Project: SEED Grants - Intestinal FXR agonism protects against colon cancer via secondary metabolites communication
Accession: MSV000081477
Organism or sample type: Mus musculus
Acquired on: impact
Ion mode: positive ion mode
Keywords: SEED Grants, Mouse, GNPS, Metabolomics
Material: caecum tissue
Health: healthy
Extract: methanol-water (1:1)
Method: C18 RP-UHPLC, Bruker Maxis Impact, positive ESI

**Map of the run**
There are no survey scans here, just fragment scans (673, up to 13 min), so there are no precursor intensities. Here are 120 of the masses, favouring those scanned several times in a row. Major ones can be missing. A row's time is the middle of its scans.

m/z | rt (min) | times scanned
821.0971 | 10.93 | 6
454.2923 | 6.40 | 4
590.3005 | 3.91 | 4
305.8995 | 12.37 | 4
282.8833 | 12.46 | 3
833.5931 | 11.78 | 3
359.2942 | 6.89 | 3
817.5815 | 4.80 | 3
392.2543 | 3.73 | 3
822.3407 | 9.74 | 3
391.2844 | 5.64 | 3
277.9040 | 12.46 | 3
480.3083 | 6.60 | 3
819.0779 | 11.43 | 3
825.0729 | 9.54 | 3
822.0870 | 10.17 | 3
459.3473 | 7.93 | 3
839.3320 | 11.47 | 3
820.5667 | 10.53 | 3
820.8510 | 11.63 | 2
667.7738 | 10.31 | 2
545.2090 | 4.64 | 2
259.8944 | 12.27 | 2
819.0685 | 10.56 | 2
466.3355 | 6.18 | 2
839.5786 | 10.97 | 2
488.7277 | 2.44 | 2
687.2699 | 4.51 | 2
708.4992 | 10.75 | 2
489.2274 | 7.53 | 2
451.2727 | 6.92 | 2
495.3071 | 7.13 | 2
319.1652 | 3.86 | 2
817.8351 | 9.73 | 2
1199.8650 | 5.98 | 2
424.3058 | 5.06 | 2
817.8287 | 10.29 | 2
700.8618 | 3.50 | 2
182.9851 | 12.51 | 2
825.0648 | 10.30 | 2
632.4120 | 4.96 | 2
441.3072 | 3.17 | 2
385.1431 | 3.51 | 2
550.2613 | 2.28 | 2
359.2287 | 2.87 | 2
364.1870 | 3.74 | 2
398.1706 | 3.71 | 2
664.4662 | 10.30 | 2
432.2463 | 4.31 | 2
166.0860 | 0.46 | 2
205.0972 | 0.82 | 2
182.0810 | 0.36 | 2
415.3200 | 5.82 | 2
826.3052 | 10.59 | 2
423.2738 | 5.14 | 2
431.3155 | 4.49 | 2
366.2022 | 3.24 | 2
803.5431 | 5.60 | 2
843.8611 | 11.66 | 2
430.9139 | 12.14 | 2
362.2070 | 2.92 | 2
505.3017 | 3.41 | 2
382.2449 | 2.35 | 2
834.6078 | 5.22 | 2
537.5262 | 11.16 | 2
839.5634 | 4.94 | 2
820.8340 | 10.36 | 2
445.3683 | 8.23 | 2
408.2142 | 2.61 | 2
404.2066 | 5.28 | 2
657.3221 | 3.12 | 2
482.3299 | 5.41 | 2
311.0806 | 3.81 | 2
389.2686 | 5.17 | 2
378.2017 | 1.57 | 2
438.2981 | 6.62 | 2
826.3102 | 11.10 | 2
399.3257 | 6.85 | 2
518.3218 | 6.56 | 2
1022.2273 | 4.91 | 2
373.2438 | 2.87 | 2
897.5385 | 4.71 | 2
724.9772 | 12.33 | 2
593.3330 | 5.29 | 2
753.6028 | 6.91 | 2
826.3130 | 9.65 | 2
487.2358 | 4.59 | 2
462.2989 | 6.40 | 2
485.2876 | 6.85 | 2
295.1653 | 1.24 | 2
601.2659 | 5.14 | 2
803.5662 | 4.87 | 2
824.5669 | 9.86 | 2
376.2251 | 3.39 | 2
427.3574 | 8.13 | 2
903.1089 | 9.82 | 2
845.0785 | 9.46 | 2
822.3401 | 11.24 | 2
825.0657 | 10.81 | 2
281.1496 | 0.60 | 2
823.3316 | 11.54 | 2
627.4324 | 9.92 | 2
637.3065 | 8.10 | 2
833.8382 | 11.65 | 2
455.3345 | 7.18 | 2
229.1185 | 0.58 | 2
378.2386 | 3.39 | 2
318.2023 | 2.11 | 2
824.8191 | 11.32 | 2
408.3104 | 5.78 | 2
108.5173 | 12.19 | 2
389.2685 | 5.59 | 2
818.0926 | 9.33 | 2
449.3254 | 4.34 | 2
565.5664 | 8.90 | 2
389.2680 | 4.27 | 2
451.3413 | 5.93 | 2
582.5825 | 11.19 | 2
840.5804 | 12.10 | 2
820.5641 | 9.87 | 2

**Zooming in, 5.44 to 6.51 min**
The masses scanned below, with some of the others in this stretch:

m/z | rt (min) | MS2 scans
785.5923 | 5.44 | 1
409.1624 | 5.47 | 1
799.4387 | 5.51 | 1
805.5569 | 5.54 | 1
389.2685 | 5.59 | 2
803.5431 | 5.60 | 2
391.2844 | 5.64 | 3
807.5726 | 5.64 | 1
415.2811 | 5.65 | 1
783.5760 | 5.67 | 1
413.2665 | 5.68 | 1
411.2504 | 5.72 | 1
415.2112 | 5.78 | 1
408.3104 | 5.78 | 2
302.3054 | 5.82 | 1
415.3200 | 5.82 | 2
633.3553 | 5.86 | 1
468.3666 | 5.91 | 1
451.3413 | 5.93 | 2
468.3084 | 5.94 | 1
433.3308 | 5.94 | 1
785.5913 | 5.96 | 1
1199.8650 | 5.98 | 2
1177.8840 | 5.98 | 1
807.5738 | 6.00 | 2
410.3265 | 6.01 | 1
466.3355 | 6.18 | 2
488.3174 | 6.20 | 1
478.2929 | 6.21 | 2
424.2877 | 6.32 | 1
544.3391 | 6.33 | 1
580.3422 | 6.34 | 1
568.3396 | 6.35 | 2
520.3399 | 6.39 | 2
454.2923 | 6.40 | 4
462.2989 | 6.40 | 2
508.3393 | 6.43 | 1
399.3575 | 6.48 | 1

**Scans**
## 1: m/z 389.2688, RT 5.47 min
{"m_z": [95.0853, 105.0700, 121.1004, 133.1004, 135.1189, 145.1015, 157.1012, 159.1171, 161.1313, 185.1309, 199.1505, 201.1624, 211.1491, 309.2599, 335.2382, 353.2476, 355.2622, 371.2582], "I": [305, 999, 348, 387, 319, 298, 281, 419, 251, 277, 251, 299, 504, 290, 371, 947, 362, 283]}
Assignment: Peaks explained: 353.2476 C24H33O2+, 159.1171 C12H15+, 133.1004 C10H13+, 121.1004 C9H13+, 105.0700 C8H9+, 95.0853 C7H11+. The ion is C24H37O4+. (p = 0.99)

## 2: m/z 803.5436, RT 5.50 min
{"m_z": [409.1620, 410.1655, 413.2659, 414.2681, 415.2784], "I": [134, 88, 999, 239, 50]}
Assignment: Peaks explained: 413.2659 C24H38NaO4+, 409.1620 C22H26NaO6+. The ion is C48H76NaO8+. (p = 1.00)

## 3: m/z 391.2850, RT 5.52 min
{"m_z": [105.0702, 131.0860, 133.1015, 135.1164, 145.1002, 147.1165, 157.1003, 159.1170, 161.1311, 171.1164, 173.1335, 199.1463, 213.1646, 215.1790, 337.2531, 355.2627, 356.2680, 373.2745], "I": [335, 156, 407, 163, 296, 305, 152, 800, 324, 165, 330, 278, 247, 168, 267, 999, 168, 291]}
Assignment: C24H39O4+; most likely C24H38O4 as [M+H]+. No structure assigned. (p = 0.79).
Possible structures for C24H38O4 [M+H]+ (probability): CC(CCC(=O)O)C1CCC2C3CC(=O)C4CC(O)CCC4(C)C3CCC12C 0.09; 3beta,7beta-Dihydroxychol-5-en-24-oic Acid, CC(CCC(=O)O)C1CCC2C3C(O)C=C4CC(O)CCC4(C)C3CCC12C 0.05; none of these 0.86

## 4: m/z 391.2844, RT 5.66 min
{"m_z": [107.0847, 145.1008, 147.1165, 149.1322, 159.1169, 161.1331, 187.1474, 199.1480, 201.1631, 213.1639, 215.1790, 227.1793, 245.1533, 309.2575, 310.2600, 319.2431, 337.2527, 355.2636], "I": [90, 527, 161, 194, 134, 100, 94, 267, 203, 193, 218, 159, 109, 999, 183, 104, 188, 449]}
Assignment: Peaks explained: 355.2636 C24H35O2+, 309.2575 C23H33+, 145.1008 C11H13+. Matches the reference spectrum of 12-Ketolithocholic acid. Formula C24H38O4, ion [M+H]+, structure CC(CCC(=O)O)C1CCC2C3CCC4CC(O)CCC4(C)C3CC(=O)C12C.

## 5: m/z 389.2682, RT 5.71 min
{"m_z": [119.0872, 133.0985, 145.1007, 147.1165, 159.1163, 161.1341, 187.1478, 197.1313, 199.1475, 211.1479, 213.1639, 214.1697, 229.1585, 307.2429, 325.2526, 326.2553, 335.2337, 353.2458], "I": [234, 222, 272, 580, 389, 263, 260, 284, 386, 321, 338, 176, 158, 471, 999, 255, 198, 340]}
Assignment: Fragments: 325.2526 C23H33O+, 159.1163 C12H15+, 147.1165 C11H15+. [M+H]+ of C24H36O4; best candidate, uncertain: 3,12-Diketocholanic acid, CC(CCC(=O)O)C1CCC2C3CCC4CC(=O)CCC4(C)C3CC(=O)C12C. (p = 0.65).
Possible structures for C24H36O4 [M+H]+ (probability): 3,12-Diketocholanic acid, CC(CCC(=O)O)C1CCC2C3CCC4CC(=O)CCC4(C)C3CC(=O)C12C 0.65; 7,12-Dioxo-5beta-cholan-24-oic acid, CC(CCC(=O)O)C1CCC2C3C(=O)CC4CCCCC4(C)C3CC(=O)C12C 0.03; none of these 0.32

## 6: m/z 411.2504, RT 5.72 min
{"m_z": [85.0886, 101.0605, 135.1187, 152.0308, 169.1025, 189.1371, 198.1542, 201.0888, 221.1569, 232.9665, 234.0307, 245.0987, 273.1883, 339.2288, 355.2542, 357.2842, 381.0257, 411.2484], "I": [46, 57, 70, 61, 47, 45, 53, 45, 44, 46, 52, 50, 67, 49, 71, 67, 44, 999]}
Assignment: Best ion formula, uncertain: C24H36NaO4+. A better scan would help confirm this.

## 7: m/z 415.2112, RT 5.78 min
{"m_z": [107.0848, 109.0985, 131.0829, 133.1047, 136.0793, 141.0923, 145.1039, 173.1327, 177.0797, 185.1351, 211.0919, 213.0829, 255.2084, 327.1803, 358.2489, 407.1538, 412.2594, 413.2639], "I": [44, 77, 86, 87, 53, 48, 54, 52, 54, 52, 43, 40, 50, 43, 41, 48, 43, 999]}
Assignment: Assigned ions: 327.1803 C17H27O6+, 173.1327 C13H17+, 107.0848 C8H11+. Best ion formula, uncertain: C24H31O6+. Much of the strong signal is not assigned to this ion.

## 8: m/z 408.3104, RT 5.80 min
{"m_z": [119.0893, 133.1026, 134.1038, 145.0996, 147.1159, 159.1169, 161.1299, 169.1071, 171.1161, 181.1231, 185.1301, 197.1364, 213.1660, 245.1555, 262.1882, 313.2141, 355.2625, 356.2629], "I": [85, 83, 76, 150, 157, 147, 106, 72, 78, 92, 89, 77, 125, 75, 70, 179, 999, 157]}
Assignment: [M+NH4]+ of C24H38O4; a weak lead is 7alpha-hydroxy-3-oxo-5beta-cholan-24-oate, CC(CCC(=O)O)C1CCC2C3C(O)CC4CC(=O)CCC4(C)C3CCC12C or something close to it. (p = 0.58).
Possible structures (probability): 7alpha-hydroxy-3-oxo-5beta-cholan-24-oate, CC(CCC(=O)O)C1CCC2C3C(O)CC4CC(=O)CCC4(C)C3CCC12C as [M+NH4]+ 0.28; 3a,7k-chenodeoxy-cholic-acid, CC(CCC(=O)O)C1CCC2C3C(=O)CC4CC(O)CCC4(C)C3CCC12C as [M+NH4]+ 0.13; 12alpha-hydroxy-3-oxo-5beta-cholan-24-oate, CC(CCC(=O)O)C1CCC2C3CCC4CC(=O)CCC4(C)C3CC(O)C12C as [M+NH4]+ 0.07; CC(CCC(=O)O)C1CCC2C3C(O)CC4CC(N)CCC4(C)C3CC(O)C12C as [M+H]+ 0.06; 3alpha,12beta-Dihydroxy-5beta-chol-6-en-24-oic Acid, CC(CCC(=O)O)C1CCC2C3C=CC4CC(O)CCC4(C)C3CC(O)C12C as [M+NH4]+ 0.04; none of these 0.42

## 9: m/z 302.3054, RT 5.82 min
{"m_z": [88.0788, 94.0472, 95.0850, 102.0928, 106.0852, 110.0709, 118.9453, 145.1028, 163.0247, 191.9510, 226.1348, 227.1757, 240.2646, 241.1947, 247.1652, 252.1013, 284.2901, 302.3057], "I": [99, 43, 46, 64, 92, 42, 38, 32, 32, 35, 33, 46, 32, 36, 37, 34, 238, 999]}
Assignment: Assigned product ions: 106.0852 C4H12NO2+, 95.0850 C7H11+. C18H40NO2+; most likely C18H39NO2 as [M+H]+. No structure assigned.

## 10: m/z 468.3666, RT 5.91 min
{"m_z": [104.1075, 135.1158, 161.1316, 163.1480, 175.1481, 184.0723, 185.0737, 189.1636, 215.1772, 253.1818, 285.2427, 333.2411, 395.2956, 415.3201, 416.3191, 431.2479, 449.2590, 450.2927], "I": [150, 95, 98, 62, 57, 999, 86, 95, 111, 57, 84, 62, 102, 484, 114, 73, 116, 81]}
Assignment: Low-mass fragments fit 163.1480 C12H19+, 161.1316 C12H17+.

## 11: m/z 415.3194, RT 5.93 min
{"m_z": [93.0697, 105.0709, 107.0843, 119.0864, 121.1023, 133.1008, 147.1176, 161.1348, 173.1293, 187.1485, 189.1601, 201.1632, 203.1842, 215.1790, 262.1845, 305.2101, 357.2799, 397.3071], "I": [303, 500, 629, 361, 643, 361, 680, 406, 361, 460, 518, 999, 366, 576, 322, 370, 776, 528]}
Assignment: Assigned product ions: 215.1790 C16H23+, 201.1632 C15H21+, 187.1485 C14H19+, 107.0843 C8H11+. The ion is C27H43O3+.

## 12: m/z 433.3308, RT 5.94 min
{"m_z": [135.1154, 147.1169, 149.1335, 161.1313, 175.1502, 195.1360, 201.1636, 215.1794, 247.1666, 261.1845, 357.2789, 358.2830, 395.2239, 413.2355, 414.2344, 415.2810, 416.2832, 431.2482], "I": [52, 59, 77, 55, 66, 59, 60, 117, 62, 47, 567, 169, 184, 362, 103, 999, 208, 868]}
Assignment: Best ion formula, uncertain: C27H45O4+. A better scan would help confirm this. Much of the strong signal is not assigned to this ion.

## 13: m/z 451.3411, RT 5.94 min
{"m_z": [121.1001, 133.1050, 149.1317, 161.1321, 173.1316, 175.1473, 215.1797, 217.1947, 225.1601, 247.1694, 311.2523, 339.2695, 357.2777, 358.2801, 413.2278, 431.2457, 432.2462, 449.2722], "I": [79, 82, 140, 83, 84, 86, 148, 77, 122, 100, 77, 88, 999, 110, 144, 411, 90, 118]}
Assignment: Peaks explained: 357.2777 C24H37O2+, 215.1797 C16H23+. C27H47O5+; most likely C27H46O5 as [M+H]+. No structure assigned. (p = 0.80).
Possible structures for C27H46O5 [M+H]+ (probability): COCCOC(=O)CCC(C)C1CCC2C3CCC4CC(O)CCC4(C)C3CC(O)C12C 0.14; CC(CCC(=O)OCCCO)C1CCC2C3C(O)CC4CC(O)CCC4(C)C3CCC12C 0.09; COCCOC(=O)CCC(C)C1CCC2C3C(O)CC4CC(O)CCC4(C)C3CCC12C 0.06; CC(CCC(=O)OCCCO)C1CCC2C3CC(O)C4CC(O)CCC4(C)C3CCC12C (in silico) 0.04; none of these 0.67

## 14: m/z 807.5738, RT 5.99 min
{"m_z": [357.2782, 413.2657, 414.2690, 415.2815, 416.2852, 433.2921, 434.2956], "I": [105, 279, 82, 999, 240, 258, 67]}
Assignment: Fragment formulas: 433.2921 C24H42NaO5+, 415.2815 C24H40NaO4+, 413.2657 C24H38NaO4+. The ion is C48H80NaO8+. (p = 1.00)

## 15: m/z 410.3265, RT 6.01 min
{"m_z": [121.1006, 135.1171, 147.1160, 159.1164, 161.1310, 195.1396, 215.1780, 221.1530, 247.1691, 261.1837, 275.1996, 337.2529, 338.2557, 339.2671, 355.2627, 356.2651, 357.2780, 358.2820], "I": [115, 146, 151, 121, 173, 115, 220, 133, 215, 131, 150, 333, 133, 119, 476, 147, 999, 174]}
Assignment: Deoxycholic acid, CC(CCC(=O)O)C1CCC2C3CCC4CC(O)CCC4(C)C3CC(O)C12C or a close isomer (C24H40O4, [M+NH4]+). (p = 0.90).
Possible structures for C24H40O4 [M+NH4]+ (probability): Deoxycholic acid, CC(CCC(=O)O)C1CCC2C3CCC4CC(O)CCC4(C)C3CC(O)C12C 0.15; Hyodeoxycholic acid, CC(CCC(=O)O)C1CCC2C3CC(O)C4CC(O)CCC4(C)C3CCC12C 0.11; ChenoDeoxyCholic acid, CC(CCC(=O)O)C1CCC2C3C(O)CC4CC(O)CCC4(C)C3CCC12C 0.07; CC1CCC2(C)C(C1)CC(O)C1C3CCC(C(C)CCC(=O)O)C3C(O)CC12 0.06; CC(CCC(=O)O)C1CCC2C3CCC4CC(O)CCC4(C)C3C(O)CC12C 0.04; none of these 0.57

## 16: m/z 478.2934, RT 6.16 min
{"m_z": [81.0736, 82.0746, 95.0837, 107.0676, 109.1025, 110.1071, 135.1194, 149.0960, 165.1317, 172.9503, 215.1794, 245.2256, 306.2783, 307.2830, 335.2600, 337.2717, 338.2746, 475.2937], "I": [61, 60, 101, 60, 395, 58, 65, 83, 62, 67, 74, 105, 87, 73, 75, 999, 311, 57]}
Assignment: Assigned product ions: 337.2717 C21H37O3+, 306.2783 C20H36NO+, 245.2256 C18H29+, 149.0960 C10H13O+. Level 3: LPE 18:2 | C23H44NO7P | [M+H]+.

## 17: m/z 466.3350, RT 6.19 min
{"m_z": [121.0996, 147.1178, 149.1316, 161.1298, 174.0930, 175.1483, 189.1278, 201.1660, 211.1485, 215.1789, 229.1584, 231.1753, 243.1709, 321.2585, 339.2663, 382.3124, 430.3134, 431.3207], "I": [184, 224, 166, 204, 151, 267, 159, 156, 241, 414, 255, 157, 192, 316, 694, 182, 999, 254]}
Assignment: Peaks explained: 430.3134 C27H44NOS+, 339.2663 C24H35O+. [M+H]+ of C27H47NO3S; best candidate, uncertain: CSCCNC(=O)CCC(C)C1CCC2C3CCC4CC(O)CCC4(C)C3CC(O)C12C. (p = 0.53).
Possible structures for C27H47NO3S [M+H]+ (probability): CSCCNC(=O)CCC(C)C1CCC2C3CCC4CC(O)CCC4(C)C3CC(O)C12C 0.53; CSCCNC(=O)CCC(C)C1CCC2C3C(O)CC4CC(O)CCC4(C)C3CCC12C 0.06; none of these 0.41

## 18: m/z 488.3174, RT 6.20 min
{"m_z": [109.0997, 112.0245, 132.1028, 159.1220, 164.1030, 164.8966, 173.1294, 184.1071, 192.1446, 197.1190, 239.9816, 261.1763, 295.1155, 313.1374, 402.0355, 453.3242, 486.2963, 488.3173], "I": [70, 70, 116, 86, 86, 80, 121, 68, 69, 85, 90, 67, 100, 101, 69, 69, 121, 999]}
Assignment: Comes out with scan 17, and the two masses fit one molecule, C27H47NO3S, as [M+H]+ there and [M+Na]+ here. The ion is then C27H47NNaO3S+.

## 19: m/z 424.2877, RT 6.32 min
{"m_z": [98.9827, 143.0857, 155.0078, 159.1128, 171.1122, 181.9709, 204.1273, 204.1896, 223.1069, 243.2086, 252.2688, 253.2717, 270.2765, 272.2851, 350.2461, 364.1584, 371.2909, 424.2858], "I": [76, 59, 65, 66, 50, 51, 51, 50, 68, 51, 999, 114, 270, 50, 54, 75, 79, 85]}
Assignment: Low-mass fragments fit 171.1122 C8H15N2O2+, 159.1128 C7H15N2O2+, 143.0857 C11H11+.

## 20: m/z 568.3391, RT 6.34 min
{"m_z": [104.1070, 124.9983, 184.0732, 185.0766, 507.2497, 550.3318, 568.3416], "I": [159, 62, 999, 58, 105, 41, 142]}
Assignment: Fragments: 184.0732 C5H15NO4P+, 104.1070 C5H14NO+. Probably LPC 22:6, C30H50NO7P, as [M+H]+. (p = 0.83)

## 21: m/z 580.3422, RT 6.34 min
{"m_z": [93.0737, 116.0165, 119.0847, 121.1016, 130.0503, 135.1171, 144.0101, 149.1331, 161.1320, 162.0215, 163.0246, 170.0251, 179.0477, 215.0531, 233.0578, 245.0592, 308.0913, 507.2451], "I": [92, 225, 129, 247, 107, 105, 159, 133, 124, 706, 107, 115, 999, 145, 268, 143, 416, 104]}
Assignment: C30H50N3O6S+; most likely C30H49N3O6S as [M+H]+. No structure assigned. A better scan would help confirm this. (p = 0.74).
Possible structures for C30H49N3O6S [M+H]+ (probability): CC(C)=CCCC(C)=CCCC(C)=CCCC(C)=CCNC(CCC(=O)NC(CS)C(=O)NCC(=O)O)C(=O)O 0.29; CC(C)=CCCC(C)=CCCC(C)=CCCC(C)=CCSCC(NC(=O)CCC(N)C(=O)O)C(=O)NCC(=O)O 0.18; none of these 0.53

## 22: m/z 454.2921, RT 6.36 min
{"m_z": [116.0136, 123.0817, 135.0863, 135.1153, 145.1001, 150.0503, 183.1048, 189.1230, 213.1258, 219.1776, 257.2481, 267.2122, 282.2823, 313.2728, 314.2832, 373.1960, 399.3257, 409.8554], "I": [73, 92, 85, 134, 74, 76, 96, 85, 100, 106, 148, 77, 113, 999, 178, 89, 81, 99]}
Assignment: Assigned product ions: 313.2728 C19H37O3+, 145.1001 C11H13+. Lipid: LPE 16:0 (C21H44NO7P, [M+H]+).

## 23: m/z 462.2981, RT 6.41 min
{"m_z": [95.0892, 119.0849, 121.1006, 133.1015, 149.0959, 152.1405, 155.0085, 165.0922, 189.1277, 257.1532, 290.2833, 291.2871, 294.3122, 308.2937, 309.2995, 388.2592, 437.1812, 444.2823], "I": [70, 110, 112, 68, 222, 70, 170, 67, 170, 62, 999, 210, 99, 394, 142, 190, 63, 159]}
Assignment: Assigned ions: 388.2592 C20H39NO4P+, 308.2937 C20H38NO+, 290.2833 C20H36N+, 149.0959 C10H13O+. A weak lead: LPE O-18:3, C23H44NO6P, [M+H]+. (p = 0.59)

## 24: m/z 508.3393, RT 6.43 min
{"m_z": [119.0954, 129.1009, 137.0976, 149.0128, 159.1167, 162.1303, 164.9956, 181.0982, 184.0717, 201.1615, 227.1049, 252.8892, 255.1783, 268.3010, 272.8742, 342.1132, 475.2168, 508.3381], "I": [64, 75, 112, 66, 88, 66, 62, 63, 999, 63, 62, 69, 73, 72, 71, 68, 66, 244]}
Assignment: Peaks explained: 181.0982 C7H18O3P+, 159.1167 C12H15+. Best ion formula, uncertain: C25H51NO7P+. (p = 0.88)

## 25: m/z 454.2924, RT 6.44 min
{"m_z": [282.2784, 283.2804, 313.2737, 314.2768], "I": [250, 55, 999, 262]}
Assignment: Fragments: 313.2737 C19H37O3+, 282.2784 C18H36NO+. Level 3: LPE 16:0 | C21H44NO7P | [M+H]+.

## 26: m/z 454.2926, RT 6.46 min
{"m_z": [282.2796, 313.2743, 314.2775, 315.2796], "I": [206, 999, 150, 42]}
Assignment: LPE 16:0, C21H44NO7P, [M+H]+; lysophosphatidylethanolamine by its class-specific fragments. Branching and the place of the chain on the backbone are not determined.

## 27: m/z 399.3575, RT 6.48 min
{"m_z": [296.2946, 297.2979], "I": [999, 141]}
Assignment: Likely pendecamaine, CCCCCCCCCCCCCCCC(=O)NCCC[N+](C)(C)CC(=O)[O-] or a close isomer (C23H46N2O3, [M+H]+). (p = 0.80) Class: Carboxylic acids and derivatives.

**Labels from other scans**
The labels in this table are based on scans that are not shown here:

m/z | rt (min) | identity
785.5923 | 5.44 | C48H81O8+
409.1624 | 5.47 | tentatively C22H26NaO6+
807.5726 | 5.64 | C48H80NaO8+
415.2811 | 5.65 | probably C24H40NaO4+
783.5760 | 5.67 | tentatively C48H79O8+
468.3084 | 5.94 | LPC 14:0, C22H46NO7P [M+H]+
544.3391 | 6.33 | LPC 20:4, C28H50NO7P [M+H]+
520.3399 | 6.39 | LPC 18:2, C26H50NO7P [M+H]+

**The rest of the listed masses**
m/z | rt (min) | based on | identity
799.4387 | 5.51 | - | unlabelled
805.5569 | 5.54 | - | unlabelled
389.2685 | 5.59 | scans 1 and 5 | tentatively 3,12-Diketocholanic acid, C24H36O4 [M+H]+
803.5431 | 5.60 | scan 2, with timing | probably [2M+Na]+ of the molecule that gives 391.2844 (putatively 12-Ketolithocholic acid)
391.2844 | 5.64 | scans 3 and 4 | putatively 12-Ketolithocholic acid, C24H38O4 [M+H]+
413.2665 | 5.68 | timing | probably [M+Na]+ of the molecule that gives 391.2844 (putatively 12-Ketolithocholic acid)
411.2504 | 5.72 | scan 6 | tentatively C24H36NaO4+
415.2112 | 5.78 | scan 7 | tentatively C24H31O6+ (the spectrum may be mixed)
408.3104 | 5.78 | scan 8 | tentatively 7alpha-hydroxy-3-oxo-5beta-cholan-24-oate or an isomer, C24H38O4 [M+NH4]+
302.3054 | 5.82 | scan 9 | probably C18H39NO2 [M+H]+
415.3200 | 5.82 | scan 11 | probably C27H43O3+
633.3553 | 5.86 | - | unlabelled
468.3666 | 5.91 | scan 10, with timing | probably [M+NH4]+ of the molecule that gives 451.3413 (C27H46O5)
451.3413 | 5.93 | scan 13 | probably C27H46O5 [M+H]+
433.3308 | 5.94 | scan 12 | tentatively C27H45O4+ (the spectrum may be mixed)
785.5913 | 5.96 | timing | probably [2M+H]+ of the molecule that gives 410.3265 (Deoxycholic acid or an isomer)
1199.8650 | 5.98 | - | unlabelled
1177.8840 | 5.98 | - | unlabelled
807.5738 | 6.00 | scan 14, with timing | probably [2M+Na]+ of the molecule that gives 410.3265 (Deoxycholic acid or an isomer)
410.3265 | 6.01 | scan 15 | Deoxycholic acid or an isomer, C24H40O4 [M+NH4]+
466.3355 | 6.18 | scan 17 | tentatively CSCCNC(=O)CCC(C)C1CCC2C3CCC4CC(O)CCC4(C)C3CC(O)C12C, C27H47NO3S [M+H]+
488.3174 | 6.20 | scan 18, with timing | probably [M+Na]+ of the molecule that gives 466.3355 (C27H47NO3S)
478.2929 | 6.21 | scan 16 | LPE 18:2, C23H44NO7P [M+H]+
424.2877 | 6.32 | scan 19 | unlabelled
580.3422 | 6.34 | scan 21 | probably C30H49N3O6S [M+H]+
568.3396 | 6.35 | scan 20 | likely LPC 22:6, C30H50NO7P [M+H]+
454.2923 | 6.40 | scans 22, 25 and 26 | LPE 16:0, C21H44NO7P [M+H]+
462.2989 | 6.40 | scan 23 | tentatively LPE O-18:3, C23H44NO6P [M+H]+
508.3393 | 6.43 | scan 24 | tentatively C25H51NO7P+
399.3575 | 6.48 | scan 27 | likely pendecamaine or an isomer, C23H46N2O3 [M+H]+, usually a lab contaminant

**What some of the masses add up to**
- At 5.64 min, 3 masses probably come from one molecule, putatively 12-Ketolithocholic acid (C24H38O4): 391.2844 [M+H]+, 413.2665 [M+Na]+ and 803.5431 [2M+Na]+.
- At 5.93 min, 2 masses probably come from one molecule, C27H46O5: 451.3413 [M+H]+ and 468.3666 [M+NH4]+.
- At 6.01 min, 3 masses probably come from one molecule, Deoxycholic acid or an isomer (C24H40O4): 410.3265 [M+NH4]+, 785.5913 [2M+H]+ and 807.5738 [2M+Na]+.
- At 6.18 min, 2 masses probably come from one molecule, tentatively CSCCNC(=O)CCC(C)C1CCC2C3CCC4CC(O)CCC4(C)C3CC(O)C12C (C27H47NO3S): 466.3355 [M+H]+ and 488.3174 [M+Na]+.